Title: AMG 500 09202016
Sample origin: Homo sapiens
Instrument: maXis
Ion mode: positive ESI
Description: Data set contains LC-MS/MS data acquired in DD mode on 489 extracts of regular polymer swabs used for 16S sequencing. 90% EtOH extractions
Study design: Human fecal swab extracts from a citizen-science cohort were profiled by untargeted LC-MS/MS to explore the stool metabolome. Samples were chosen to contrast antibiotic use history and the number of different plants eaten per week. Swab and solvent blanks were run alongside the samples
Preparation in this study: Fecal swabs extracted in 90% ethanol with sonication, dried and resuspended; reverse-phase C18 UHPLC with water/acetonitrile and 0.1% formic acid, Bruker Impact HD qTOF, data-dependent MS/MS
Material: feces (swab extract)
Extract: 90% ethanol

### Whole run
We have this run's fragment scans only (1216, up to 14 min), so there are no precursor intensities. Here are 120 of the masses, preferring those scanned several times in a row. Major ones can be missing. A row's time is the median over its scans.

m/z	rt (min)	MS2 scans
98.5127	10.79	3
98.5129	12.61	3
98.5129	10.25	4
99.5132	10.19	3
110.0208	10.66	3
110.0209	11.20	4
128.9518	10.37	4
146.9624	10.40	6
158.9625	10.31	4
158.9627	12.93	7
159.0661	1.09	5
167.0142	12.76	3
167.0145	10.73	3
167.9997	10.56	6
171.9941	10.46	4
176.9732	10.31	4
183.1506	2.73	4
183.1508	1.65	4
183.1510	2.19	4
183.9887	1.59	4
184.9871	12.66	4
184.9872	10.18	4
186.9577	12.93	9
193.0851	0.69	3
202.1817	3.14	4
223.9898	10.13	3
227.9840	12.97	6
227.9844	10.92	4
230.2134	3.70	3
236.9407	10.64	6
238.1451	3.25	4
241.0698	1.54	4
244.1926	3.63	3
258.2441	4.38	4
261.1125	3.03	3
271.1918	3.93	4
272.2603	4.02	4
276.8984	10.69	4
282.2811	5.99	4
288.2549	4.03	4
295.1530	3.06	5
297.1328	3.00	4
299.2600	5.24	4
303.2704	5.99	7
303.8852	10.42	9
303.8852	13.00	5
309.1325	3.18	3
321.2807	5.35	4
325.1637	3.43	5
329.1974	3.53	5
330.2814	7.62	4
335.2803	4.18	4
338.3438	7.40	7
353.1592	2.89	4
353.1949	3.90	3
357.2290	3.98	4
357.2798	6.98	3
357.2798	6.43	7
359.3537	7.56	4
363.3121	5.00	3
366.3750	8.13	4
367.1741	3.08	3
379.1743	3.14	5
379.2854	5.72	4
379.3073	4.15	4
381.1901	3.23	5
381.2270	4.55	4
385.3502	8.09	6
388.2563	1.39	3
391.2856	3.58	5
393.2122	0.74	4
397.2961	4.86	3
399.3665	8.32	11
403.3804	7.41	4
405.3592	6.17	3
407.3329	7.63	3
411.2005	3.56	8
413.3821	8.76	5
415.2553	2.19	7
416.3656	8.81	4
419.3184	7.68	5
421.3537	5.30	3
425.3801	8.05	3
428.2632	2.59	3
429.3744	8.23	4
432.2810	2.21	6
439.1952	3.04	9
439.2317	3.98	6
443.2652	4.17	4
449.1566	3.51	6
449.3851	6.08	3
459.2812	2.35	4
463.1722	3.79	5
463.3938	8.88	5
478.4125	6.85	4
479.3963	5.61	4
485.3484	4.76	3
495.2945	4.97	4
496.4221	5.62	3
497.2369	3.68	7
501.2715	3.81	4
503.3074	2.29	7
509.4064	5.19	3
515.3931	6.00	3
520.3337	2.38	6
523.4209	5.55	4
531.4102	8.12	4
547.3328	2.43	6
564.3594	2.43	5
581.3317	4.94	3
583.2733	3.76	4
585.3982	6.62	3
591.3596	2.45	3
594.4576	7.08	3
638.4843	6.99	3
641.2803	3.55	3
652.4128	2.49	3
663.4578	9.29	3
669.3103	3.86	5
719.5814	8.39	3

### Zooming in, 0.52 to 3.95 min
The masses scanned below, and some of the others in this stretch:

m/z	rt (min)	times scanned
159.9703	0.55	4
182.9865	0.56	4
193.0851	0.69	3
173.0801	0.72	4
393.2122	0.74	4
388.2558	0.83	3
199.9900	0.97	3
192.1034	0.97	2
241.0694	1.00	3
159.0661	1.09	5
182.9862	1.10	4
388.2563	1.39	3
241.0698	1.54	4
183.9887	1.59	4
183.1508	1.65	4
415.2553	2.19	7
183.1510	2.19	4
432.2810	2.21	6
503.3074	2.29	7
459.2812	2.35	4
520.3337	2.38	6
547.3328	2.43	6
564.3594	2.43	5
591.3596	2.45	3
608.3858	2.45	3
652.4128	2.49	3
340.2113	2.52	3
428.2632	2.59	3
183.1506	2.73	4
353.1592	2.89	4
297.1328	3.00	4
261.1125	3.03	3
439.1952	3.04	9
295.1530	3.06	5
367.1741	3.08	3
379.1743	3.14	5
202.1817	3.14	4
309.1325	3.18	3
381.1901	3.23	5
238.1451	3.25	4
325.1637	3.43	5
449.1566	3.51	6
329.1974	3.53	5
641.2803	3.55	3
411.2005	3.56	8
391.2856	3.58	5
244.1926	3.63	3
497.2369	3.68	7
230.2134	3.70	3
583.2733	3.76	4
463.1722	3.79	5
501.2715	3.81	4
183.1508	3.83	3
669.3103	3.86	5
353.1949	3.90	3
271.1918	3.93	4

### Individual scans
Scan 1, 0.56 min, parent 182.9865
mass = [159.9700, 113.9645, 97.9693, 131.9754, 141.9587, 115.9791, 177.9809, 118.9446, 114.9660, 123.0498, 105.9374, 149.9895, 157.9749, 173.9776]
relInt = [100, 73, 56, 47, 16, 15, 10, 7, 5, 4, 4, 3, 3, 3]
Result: Reads as inorganic or metal-containing ion. Estimated probability 0.80.

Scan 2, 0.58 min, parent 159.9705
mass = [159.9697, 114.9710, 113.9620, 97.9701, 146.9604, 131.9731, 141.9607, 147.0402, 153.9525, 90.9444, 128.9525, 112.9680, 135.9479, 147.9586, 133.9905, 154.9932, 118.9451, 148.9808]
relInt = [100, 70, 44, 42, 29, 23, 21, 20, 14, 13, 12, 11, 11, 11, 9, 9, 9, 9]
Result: Reads as inorganic or metal-containing ion. Estimated probability 0.80.

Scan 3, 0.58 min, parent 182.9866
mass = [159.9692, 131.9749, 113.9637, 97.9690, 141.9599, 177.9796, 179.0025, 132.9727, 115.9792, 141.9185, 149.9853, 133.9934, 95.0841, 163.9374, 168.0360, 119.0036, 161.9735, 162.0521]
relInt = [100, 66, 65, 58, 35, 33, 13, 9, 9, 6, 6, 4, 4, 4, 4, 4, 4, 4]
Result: Reads as inorganic or metal-containing ion. Estimated probability 0.80.

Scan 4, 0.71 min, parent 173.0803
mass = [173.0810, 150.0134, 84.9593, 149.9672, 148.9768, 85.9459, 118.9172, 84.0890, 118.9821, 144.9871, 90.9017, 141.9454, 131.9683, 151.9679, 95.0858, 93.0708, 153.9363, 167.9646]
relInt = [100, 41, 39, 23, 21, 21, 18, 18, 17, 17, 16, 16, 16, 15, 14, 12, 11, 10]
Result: By mass alone: 95.0858 C7H11+, 93.0708 C7H9+.

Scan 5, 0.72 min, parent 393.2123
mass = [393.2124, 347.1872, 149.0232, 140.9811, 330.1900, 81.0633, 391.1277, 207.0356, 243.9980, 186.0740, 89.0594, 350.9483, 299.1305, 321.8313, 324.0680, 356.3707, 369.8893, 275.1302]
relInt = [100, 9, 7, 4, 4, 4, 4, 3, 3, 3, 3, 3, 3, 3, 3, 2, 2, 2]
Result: By mass alone: 89.0594 C4H9O2+. Often a marker: 89.0594 (polyethylene glycol unit); isomers are possible.

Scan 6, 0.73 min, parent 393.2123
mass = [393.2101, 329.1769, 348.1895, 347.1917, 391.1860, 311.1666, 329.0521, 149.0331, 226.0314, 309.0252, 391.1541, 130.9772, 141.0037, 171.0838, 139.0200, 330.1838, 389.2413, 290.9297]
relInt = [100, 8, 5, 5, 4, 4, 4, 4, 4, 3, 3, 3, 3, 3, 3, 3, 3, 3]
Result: Ion formula probably C16H34NaO9+. Another ion of the same compound would help confirm this.

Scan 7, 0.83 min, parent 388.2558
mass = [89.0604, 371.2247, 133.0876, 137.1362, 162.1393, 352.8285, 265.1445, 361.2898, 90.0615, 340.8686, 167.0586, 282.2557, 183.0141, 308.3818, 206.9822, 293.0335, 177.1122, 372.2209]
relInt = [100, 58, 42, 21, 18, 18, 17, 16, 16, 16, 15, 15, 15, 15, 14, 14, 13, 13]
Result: Ion formula probably C16H38NO9+. This scan alone may not settle the call.

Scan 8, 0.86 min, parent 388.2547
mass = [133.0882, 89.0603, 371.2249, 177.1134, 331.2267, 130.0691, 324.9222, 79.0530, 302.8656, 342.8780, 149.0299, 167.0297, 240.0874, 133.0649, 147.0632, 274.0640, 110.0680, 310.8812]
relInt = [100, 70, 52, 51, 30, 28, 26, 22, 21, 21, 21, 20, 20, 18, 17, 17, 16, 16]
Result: Ion formula probably C16H38NO9+.

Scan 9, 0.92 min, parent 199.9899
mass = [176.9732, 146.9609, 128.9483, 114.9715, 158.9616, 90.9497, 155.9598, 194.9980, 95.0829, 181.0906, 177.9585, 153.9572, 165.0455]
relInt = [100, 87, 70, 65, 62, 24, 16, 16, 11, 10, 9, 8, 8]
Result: Reads as inorganic or metal-containing ion. Estimated probability 0.80.

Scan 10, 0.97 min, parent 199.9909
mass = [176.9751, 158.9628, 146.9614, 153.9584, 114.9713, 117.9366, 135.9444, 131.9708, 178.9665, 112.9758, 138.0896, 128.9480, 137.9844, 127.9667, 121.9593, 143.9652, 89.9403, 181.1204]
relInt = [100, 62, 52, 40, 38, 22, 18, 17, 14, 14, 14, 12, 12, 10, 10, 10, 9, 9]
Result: Reads as inorganic or metal-containing ion. Estimated probability 0.80.

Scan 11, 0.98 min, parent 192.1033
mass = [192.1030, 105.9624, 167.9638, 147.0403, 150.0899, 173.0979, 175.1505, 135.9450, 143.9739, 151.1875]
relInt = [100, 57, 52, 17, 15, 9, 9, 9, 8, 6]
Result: Ion formula probably C11H14NO2+. This scan alone may not settle the call. Some main peaks are unassigned, so the spectrum may be mixed.

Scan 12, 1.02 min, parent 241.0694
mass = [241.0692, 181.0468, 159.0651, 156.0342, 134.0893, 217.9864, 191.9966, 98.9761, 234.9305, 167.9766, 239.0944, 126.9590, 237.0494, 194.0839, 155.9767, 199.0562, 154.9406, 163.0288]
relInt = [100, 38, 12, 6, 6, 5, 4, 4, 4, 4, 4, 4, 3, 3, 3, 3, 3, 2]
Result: Tentatively triacetin, CC(=O)OCC(COC(C)=O)OC(C)=O or a related isomer (C9H14O6, [M+Na]+). Estimated probability 0.55.
Peak formulas, by exact mass:
  241.0692 = C9H14NaO6+ (precursor)
  199.0562 = C7H12NaO5+ (loss of C2H2O)
  181.0468 = C7H10NaO4+ (loss of C2H4O2)
  159.0651 = C7H11O4+ (loss of C2H3NaO2)
Candidates for C9H14O6 [M+Na]+, with the chance of each:
  triacetin, CC(=O)OCC(COC(C)=O)OC(C)=O 0.33
  something else 0.67

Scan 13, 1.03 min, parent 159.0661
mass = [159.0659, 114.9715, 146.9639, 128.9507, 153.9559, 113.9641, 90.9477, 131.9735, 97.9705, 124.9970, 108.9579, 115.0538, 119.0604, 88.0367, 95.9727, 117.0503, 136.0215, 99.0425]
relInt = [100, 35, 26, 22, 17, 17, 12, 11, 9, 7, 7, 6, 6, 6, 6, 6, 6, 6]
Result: By mass alone: 115.0538 C9H7+.

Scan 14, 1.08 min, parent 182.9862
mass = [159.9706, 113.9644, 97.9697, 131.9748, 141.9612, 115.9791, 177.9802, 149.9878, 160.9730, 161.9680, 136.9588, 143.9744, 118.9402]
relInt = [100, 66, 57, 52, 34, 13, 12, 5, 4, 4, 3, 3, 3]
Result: Reads as inorganic or metal-containing ion. Estimated probability 0.80.

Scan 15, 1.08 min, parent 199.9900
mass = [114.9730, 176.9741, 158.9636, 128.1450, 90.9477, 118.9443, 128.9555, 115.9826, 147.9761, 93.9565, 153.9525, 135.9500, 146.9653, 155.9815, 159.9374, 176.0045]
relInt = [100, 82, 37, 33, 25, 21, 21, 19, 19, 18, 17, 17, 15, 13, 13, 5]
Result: Reads as inorganic or metal-containing ion. Estimated probability 0.80.

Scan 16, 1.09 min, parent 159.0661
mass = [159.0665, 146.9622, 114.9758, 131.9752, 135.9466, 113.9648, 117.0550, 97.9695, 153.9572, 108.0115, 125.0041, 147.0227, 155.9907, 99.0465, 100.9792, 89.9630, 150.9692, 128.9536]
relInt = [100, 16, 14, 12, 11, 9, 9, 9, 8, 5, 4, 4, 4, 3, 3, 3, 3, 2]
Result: Mass differences fit C2H2O to 117.0550. By mass alone: 117.0550 C5H9O3+.

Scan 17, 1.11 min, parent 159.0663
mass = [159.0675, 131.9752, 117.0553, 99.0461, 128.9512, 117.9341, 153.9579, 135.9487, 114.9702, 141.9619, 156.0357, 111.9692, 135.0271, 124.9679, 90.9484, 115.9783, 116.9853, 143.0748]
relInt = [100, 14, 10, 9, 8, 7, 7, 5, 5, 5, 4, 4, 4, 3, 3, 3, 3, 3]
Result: Mass differences fit C2H2O to 117.0553, C2H4O2 to 99.0461. By mass alone: 117.0553 C5H9O3+.

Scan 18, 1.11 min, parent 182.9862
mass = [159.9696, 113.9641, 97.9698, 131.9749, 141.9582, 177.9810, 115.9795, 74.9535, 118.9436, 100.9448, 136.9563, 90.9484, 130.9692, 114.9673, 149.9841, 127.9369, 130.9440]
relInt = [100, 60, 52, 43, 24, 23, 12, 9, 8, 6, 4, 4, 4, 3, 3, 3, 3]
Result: Reads as inorganic or metal-containing ion. Estimated probability 0.80.

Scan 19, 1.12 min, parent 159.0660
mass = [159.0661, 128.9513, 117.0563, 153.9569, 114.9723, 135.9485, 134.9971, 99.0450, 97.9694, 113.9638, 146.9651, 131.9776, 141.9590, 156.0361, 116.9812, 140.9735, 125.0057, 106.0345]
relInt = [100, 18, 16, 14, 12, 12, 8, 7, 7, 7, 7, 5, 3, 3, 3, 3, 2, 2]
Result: Mass differences fit C2H2O to 117.0563, C2H4O2 to 99.0450.

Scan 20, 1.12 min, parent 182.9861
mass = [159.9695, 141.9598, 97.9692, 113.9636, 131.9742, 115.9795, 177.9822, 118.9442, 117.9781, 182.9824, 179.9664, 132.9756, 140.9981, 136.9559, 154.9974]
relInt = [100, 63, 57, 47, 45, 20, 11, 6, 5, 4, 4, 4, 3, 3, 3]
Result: Reads as inorganic or metal-containing ion. Estimated probability 0.80.

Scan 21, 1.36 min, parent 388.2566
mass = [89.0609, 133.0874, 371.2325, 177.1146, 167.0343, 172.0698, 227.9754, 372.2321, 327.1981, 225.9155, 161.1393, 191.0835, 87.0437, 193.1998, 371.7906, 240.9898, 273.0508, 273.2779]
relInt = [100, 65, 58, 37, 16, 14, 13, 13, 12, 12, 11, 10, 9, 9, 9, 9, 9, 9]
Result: Ion formula probably C20H35N3NaO3+. Estimated probability 0.53.
Peak formulas, by exact mass:
  371.2325 = C20H32N2NaO3+ (loss of NH3)
  172.0698 = C4H11N3NaO3+
  87.0437 = C4H7O2+
Candidates for C20H35N3O3 [M+Na]+, with the chance of each:
  CCOC(=O)N1CCCC(N2CCC(C(=O)NC3(C)CCC3)CC2)CC1 0.15
  something else 0.85

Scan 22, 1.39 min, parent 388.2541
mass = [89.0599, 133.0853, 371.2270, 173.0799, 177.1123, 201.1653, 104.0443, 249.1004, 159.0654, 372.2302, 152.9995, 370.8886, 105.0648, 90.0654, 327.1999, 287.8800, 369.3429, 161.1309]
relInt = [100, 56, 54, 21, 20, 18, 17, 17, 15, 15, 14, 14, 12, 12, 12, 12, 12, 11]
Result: Likely Octaethylene glycol, OCCOCCOCCOCCOCCOCCOCCOCCO (C16H34O9, [M+NH4]+). Estimated probability 0.83.
Peak formulas, by exact mass:
  371.2270 = C16H35O9+ (loss of NH3)
  327.1999 = C14H31O8+ (piece *OCCOCCOCCOCCOCCOCCOCCO)
  177.1123 = C8H17O4+ (piece *CCOCCOCCOCCO)
  173.0799 = C8H13O4+
  159.0654 = C7H11O4+
  133.0853 = C6H13O3+ (piece *CCOCCOCCO)
  89.0599 = C4H9O2+ (piece *CCOCCO)
Candidates for C16H34O9 [M+NH4]+, with the chance of each:
  Octaethylene glycol, OCCOCCOCCOCCOCCOCCOCCOCCO 0.83
  something else 0.17

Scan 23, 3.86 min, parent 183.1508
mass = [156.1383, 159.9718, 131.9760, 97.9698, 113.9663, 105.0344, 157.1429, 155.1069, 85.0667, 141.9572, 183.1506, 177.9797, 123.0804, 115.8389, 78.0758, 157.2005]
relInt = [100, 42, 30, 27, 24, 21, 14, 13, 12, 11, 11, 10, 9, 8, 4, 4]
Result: Ion C10H19N2O+, likely [M+H]+ of C10H18N2O; structure open. Some main peaks are unassigned, so the spectrum may be mixed.

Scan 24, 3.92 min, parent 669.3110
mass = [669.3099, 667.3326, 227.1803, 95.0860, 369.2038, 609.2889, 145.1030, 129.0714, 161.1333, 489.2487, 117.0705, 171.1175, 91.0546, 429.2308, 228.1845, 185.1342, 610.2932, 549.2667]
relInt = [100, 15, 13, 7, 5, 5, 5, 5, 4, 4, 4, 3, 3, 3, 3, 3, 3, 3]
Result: Ion formula probably C31H50NaO14+. This scan alone may not settle the call. Estimated probability 0.67.
Peak formulas, by exact mass:
  669.3099 = C31H50NaO14+ (precursor)
  610.2932 = C29H47NaO12+•
  429.2308 = C18H37O11+
  369.2038 = C21H30NaO4+
  227.1803 = C17H23+
  171.1175 = C13H15+
  161.1333 = C12H17+
  117.0705 = C9H9+
  95.0860 = C7H11+
  91.0546 = C7H7+

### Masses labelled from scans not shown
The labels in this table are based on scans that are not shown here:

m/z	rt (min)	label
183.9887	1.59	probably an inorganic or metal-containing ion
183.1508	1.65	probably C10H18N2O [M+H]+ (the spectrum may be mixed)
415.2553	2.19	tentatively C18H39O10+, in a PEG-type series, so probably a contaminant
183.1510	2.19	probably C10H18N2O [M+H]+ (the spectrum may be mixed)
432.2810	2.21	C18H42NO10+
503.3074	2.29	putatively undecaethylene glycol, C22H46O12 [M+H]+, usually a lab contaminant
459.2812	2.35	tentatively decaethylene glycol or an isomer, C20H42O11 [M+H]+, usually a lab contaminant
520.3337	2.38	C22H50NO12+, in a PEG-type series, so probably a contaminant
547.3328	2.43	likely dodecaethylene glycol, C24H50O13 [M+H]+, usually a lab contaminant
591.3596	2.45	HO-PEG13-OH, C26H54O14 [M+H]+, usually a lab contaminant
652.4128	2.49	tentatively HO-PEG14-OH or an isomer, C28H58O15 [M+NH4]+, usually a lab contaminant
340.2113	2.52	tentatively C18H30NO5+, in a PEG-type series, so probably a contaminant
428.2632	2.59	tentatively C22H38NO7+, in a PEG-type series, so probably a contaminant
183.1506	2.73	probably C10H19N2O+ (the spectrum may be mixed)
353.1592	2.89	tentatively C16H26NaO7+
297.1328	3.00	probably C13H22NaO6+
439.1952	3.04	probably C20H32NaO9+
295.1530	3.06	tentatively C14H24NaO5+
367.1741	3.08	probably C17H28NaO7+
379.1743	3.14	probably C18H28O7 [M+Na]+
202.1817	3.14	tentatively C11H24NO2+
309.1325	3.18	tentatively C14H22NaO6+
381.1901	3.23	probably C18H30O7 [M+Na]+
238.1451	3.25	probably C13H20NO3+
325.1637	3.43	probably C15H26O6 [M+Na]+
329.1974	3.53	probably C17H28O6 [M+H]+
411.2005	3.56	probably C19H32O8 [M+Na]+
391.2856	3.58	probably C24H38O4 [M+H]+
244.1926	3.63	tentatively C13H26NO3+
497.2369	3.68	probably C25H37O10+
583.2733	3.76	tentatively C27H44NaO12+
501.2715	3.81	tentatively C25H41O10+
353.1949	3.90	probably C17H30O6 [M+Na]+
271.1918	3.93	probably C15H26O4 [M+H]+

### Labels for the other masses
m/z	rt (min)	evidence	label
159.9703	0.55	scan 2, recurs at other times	probably an inorganic or metal-containing ion (perhaps background, or a peak's tail)
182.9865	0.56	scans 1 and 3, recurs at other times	probably an inorganic or metal-containing ion (perhaps background, or a peak's tail)
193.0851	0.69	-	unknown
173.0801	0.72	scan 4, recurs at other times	unknown (perhaps background, or a peak's tail)
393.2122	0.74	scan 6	tentatively C16H34NaO9+
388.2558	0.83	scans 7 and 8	tentatively C16H38NO9+
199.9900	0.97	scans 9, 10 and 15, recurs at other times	probably an inorganic or metal-containing ion (perhaps background, or a peak's tail)
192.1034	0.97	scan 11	tentatively C11H14NO2+ (the spectrum may be mixed)
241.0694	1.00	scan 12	tentatively triacetin or an isomer, C9H14O6 [M+Na]+
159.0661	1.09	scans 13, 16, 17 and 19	unknown
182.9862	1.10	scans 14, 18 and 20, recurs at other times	probably an inorganic or metal-containing ion (perhaps background, or a peak's tail)
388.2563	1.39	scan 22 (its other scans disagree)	likely Octaethylene glycol, C16H34O9 [M+NH4]+, usually a lab contaminant
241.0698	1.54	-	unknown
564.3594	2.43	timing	probably [M+NH4]+ of the molecule that gives 547.3328 (likely dodecaethylene glycol), usually a lab contaminant
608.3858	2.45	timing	probably [M+NH4]+ of the molecule that gives 591.3596 (HO-PEG13-OH), usually a lab contaminant
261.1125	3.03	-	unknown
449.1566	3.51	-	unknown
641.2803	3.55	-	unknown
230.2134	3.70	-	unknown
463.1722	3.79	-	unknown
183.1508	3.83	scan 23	probably C10H18N2O [M+H]+ (the spectrum may be mixed)
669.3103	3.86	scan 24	tentatively C31H50NaO14+

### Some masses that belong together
- At 2.43 min, 2 masses probably come from one molecule, likely dodecaethylene glycol (C24H50O13), usually a lab contaminant: 547.3328 [M+H]+ and 564.3594 [M+NH4]+.
- At 2.45 min, 2 masses probably come from one molecule, HO-PEG13-OH (C26H54O14), usually a lab contaminant: 591.3596 [M+H]+ and 608.3858 [M+NH4]+.